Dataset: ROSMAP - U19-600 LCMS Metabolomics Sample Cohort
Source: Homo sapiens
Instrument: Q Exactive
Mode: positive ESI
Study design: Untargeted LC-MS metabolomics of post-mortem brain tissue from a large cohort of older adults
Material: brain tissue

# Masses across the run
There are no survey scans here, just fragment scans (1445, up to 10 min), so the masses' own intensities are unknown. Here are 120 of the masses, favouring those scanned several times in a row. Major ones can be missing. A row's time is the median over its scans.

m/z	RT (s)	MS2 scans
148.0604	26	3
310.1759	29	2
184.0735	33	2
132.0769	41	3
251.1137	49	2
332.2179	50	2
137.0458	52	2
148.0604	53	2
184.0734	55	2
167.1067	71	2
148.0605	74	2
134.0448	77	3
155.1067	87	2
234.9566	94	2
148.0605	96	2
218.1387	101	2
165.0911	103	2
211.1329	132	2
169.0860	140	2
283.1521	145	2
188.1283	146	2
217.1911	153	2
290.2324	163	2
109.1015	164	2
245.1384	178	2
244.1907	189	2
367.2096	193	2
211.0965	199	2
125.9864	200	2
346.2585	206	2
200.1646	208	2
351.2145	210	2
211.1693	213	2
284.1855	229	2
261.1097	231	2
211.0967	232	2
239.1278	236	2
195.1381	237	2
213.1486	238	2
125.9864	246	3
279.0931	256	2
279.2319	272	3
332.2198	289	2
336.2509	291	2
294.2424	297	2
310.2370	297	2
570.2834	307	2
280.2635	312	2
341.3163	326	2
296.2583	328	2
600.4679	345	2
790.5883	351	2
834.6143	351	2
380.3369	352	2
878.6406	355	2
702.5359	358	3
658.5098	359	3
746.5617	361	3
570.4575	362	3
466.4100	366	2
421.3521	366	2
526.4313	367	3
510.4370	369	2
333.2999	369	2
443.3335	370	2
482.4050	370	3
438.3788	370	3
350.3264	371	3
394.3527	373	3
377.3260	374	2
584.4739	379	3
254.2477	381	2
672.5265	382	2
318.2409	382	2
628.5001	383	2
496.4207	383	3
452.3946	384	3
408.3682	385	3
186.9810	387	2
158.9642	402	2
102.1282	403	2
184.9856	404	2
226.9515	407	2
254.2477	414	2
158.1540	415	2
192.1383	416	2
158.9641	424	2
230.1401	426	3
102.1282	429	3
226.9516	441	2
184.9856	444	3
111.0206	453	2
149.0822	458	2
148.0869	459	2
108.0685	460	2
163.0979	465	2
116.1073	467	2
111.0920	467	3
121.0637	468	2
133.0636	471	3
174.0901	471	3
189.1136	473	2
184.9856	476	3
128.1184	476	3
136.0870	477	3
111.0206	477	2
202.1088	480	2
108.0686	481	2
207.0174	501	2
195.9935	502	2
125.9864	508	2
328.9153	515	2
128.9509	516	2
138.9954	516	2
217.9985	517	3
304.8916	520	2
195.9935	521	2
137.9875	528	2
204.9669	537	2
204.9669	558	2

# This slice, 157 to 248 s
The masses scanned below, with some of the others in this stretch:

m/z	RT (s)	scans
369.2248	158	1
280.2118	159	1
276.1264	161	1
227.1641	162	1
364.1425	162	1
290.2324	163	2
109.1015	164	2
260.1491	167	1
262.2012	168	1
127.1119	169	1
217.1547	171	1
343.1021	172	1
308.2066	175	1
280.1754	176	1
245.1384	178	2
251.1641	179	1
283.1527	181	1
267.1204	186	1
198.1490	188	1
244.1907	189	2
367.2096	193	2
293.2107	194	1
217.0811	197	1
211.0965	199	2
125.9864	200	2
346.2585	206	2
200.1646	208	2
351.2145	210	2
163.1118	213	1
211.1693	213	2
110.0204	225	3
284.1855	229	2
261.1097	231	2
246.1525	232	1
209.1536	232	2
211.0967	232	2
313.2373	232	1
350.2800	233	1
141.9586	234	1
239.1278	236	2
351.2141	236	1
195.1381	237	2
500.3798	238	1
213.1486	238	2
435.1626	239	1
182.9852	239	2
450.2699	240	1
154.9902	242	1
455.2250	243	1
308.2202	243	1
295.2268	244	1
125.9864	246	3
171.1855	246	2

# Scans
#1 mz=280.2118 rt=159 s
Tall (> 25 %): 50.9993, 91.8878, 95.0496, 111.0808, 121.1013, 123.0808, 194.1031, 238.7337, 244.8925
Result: Composition C13H30NO5+; not identified further. This ion alone may not settle the call.
Peak assignments: 95.0496: C6H7O+ | 111.0808: C7H11O+ | 121.1013: C9H13+ | 123.0808: C8H11O+ | 194.1031: C7H16NO5+

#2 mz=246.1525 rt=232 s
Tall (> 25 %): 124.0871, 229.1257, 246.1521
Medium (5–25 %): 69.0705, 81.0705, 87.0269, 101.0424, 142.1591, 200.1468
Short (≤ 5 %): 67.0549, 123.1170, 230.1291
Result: Composition C12H24NO2S+; not identified further.

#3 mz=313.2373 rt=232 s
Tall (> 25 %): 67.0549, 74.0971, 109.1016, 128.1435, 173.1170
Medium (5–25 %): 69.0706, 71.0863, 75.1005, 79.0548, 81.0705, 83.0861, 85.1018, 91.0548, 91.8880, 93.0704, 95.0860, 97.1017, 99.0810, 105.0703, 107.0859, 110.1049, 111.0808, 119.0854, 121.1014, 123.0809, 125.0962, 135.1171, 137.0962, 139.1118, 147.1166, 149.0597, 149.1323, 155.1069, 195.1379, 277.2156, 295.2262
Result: Ion C18H33O4+, likely [M+H]+ of C18H32O4; structure open.
Peak assignments: 67.0549: C5H7+ | 69.0706: C5H9+ | 71.0863: C5H11+ | 79.0548: C6H7+ | 81.0705: C6H9+ | 83.0861: C6H11+ | 85.1018: C6H13+ | 91.0548: C7H7+ | 93.0704: C7H9+ | 95.0860: C7H11+ | 97.1017: C7H13+ | 99.0810: C6H11O+ | 105.0703: C8H9+ | 107.0859: C8H11+ | 109.1016: C8H13+ | 111.0808: C7H11O+ | 119.0854: C9H11+ | 121.1014: C9H13+ | 123.0809: C8H11O+ | 125.0962: C8H13O+ | 135.1171: C10H15+ | 137.0962: C9H13O+ | 139.1118: C9H15O+ | 147.1166: C11H15+ | 149.0597: C9H9O2+ | 149.1323: C11H17+ | 155.1069: C9H15O2+ | 173.1170: C9H17O3+ | 195.1379: C12H19O2+

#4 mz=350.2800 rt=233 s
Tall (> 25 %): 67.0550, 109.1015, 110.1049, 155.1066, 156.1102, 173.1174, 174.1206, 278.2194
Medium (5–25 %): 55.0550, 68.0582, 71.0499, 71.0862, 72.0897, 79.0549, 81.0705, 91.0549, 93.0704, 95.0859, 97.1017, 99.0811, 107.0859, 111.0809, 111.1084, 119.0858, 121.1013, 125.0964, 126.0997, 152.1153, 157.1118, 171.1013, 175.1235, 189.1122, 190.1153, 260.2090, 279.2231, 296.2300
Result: Tentative composition C20H36N3O2+. This spectrum alone may not be enough to confirm it.

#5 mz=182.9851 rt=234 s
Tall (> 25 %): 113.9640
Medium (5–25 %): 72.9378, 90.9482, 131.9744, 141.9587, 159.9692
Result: Reads as inorganic or metal-containing ion.

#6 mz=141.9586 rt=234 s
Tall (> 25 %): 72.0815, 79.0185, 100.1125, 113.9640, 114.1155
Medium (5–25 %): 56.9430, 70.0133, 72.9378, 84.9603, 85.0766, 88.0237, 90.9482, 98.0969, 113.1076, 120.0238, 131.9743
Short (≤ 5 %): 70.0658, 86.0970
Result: Probably not a sample metabolite as such: iron adduct ion, FeC3H4NO2+. This scan alone may not settle the call.

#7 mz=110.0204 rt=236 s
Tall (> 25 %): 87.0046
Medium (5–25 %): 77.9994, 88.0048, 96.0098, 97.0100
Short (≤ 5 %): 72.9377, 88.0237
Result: Reads as inorganic or metal-containing ion. This scan alone may not settle the call.

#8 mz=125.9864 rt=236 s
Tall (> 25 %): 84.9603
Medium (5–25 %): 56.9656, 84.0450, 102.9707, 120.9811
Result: Probably not a sample metabolite as such: calcium adduct ion, CaC3H4NO2+.

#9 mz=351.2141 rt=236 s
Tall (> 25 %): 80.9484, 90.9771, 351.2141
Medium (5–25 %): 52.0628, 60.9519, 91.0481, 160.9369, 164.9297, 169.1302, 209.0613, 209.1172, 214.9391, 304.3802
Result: Composition C18H32NaO5+; not identified further. This ion alone may not settle the call. Much of the strong signal is not assigned to this ion.

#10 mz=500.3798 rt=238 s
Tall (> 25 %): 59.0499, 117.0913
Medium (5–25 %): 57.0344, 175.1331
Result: [M+NH4]+ of C24H50O9, probably PPG (8), CC(O)COC(C)COC(C)COC(C)COC(C)COC(C)COC(C)COC(C)CO.
Structure candidates for C24H50O9 [M+NH4]+, most likely first: PPG (8), CC(O)COC(C)COC(C)COC(C)COC(C)COC(C)COC(C)COC(C)CO 71% | CC(O)COC(C)COC(C)COC(C)COCC(C)OCC(C)OCC(C)OCC(C)O 6% | something else 23%
Peak assignments: 57.0344: C3H5O+ | 59.0499: C3H7O+ | 117.0913: C6H13O2+ | 175.1331: C9H19O3+

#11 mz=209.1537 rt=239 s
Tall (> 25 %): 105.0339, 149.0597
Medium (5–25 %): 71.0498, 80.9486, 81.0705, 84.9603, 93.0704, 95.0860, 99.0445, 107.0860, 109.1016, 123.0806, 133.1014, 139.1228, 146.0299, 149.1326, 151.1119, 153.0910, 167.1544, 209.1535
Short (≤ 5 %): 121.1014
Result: Tentative composition C13H21O2+. Much of the strong signal is not assigned to this ion.

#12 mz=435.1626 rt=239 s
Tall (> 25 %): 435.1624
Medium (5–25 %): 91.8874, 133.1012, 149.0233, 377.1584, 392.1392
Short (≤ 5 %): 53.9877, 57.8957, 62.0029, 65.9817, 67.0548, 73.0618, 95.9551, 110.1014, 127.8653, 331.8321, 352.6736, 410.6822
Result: Tentative composition C20H28NaO9+. This scan alone may not settle the call.

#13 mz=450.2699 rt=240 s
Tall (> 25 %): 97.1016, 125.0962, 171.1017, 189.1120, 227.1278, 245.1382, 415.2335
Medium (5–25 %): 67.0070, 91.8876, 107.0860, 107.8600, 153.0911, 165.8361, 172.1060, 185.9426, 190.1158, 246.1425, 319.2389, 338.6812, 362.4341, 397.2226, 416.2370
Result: Tentative composition C21H40NO9+.
Peak assignments: 97.1016: C7H13+ | 107.0860: C8H11+ | 125.0962: C8H13O+ | 153.0911: C9H13O2+ | 171.1017: C9H15O3+ | 189.1120: C9H17O4+ | 227.1278: C12H19O4+ | 245.1382: C12H21O5+ | 397.2226: C21H33O7+ | 415.2335: C21H35O8+

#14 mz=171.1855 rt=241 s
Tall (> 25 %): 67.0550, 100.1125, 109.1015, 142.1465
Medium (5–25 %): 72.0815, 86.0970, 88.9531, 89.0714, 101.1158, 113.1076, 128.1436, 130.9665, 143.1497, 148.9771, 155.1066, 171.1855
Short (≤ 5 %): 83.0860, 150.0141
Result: Ion C10H23N2+, likely [M+H]+ of C10H22N2; structure open.
Peak assignments: 67.0550: C5H7+ | 72.0815: C4H10N+ | 83.0860: C6H11+ | 86.0970: C5H12N+ | 100.1125: C6H14N+ | 113.1076: C6H13N2+ | 128.1436: C8H18N+ | 171.1855: C10H23N2+ (precursor)

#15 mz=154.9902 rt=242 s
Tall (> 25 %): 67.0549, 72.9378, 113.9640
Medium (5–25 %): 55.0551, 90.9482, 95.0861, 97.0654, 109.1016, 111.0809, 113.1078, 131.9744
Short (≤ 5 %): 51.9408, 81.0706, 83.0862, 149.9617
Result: Probably not a sample metabolite as such: iron adduct ion, FeC4H7N2O+.

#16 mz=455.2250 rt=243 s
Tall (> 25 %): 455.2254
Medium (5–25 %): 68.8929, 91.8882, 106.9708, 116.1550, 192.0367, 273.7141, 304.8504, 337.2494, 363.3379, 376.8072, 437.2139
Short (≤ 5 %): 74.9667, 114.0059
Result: Composition C21H36NaO9+; not identified further. This scan alone may not settle the call.

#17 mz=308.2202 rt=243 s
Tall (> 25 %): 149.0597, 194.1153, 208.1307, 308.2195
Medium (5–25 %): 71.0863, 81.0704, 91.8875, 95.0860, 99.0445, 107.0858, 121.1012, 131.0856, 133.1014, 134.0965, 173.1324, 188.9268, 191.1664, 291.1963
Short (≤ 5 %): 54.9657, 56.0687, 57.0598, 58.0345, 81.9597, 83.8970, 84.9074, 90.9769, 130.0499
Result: Tentative composition C16H31NNaO3+. This scan alone may not settle the call.
Structure candidates for C16H31NO3 [M+Na]+, most likely first: Gly-C14:0, CCCCCCCCCCCCCC(=O)NCC(=O)O 13% | something else 87%
Peak assignments: 71.0863: C5H11+ | 81.0704: C6H9+ | 95.0860: C7H11+ | 99.0445: C5H7O2+ | 107.0858: C8H11+ | 121.1012: C9H13+ | 130.0499: C5H8NO3+ | 131.0856: C10H11+ | 133.1014: C10H13+ | 134.0965: C9H12N+ | 173.1324: C13H17+ | 191.1664: C13H21N+• | 194.1153: C9H17NNaO2+ | 208.1307: C10H19NNaO2+ | 308.2195: C16H31NNaO3+ (precursor)

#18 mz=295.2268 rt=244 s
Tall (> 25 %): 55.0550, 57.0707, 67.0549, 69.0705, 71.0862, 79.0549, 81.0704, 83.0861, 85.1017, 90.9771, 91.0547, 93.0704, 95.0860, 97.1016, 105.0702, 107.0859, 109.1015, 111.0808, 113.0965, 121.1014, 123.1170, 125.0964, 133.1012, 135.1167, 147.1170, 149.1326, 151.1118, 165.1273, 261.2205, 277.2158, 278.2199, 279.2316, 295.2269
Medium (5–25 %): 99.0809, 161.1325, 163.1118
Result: Ion C18H31O3+, likely [M+H]+ of C18H30O3; structure open.
Peak assignments: 55.0550: C4H7+ | 57.0707: C4H9+ | 67.0549: C5H7+ | 69.0705: C5H9+ | 71.0862: C5H11+ | 79.0549: C6H7+ | 81.0704: C6H9+ | 83.0861: C6H11+ | 85.1017: C6H13+ | 91.0547: C7H7+ | 93.0704: C7H9+ | 95.0860: C7H11+ | 97.1016: C7H13+ | 99.0809: C6H11O+ | 105.0702: C8H9+ | 107.0859: C8H11+ | 109.1015: C8H13+ | 111.0808: C7H11O+ | 113.0965: C7H13O+ | 121.1014: C9H13+ | 123.1170: C9H15+ | 125.0964: C8H13O+ | 133.1012: C10H13+ | 135.1167: C10H15+ | 147.1170: C11H15+ | 149.1326: C11H17+ | 151.1118: C10H15O+ | 161.1325: C12H17+ | 163.1118: C11H15O+ | 165.1273: C11H17O+ | 295.2269: C18H31O3+ (precursor)

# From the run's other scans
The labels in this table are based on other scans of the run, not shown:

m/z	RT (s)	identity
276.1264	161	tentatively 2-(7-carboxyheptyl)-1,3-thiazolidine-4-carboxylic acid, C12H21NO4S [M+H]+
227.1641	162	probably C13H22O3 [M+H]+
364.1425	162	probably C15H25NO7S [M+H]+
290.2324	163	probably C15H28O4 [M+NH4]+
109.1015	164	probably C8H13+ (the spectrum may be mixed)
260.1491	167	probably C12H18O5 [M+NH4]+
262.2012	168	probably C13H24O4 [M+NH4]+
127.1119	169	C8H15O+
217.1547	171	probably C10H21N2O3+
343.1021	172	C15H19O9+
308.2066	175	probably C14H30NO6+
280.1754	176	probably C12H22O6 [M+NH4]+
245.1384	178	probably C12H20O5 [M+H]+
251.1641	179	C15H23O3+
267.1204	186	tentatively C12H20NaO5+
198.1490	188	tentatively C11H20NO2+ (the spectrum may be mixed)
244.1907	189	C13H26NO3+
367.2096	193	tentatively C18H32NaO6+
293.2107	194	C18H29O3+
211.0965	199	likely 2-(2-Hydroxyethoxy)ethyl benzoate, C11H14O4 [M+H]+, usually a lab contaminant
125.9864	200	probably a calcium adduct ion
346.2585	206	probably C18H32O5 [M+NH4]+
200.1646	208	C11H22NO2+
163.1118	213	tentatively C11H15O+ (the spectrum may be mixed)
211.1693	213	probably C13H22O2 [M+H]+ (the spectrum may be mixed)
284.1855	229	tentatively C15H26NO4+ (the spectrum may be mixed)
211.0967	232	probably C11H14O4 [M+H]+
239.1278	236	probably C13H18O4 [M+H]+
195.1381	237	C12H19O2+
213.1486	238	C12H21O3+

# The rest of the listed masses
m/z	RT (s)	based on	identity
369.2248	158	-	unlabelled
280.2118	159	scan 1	probably C13H30NO5+
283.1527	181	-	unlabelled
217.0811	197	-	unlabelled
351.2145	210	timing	probably [M+Na]+ of the molecule that gives 346.2585 (C18H32O5)
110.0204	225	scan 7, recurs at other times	probably an inorganic or metal-containing ion (perhaps background, or a peak's tail)
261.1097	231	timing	probably [M+Na]+ of the molecule that gives 239.1278 (C13H18O4)
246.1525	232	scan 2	probably C12H24NO2S+
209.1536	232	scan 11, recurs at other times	tentatively C13H21O2+ (the spectrum may be mixed) (perhaps background, or a peak's tail)
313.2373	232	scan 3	probably C18H32O4 [M+H]+
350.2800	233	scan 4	tentatively C20H36N3O2+
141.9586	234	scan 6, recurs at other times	probably an iron adduct ion (perhaps background, or a peak's tail)
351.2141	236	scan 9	probably C18H32NaO5+ (the spectrum may be mixed)
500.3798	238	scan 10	likely PPG (8), C24H50O9 [M+NH4]+, usually a lab contaminant
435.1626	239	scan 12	tentatively C20H28NaO9+
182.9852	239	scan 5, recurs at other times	probably an inorganic or metal-containing ion (perhaps background, or a peak's tail)
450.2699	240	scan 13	tentatively C21H40NO9+
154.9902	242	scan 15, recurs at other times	probably an iron adduct ion (perhaps background, or a peak's tail)
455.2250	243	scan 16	probably C21H36NaO9+
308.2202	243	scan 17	tentatively C16H31NNaO3+
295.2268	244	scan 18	probably C18H30O3 [M+H]+
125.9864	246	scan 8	probably a calcium adduct ion
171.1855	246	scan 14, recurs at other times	probably C10H22N2 [M+H]+ (perhaps background, or a peak's tail)

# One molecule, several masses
- At 206 s, 2 masses probably come from one molecule, C18H32O5: 346.2585 [M+NH4]+ and 351.2145 [M+Na]+.
- At 236 s, 2 masses probably come from one molecule, C13H18O4: 239.1278 [M+H]+ and 261.1097 [M+Na]+.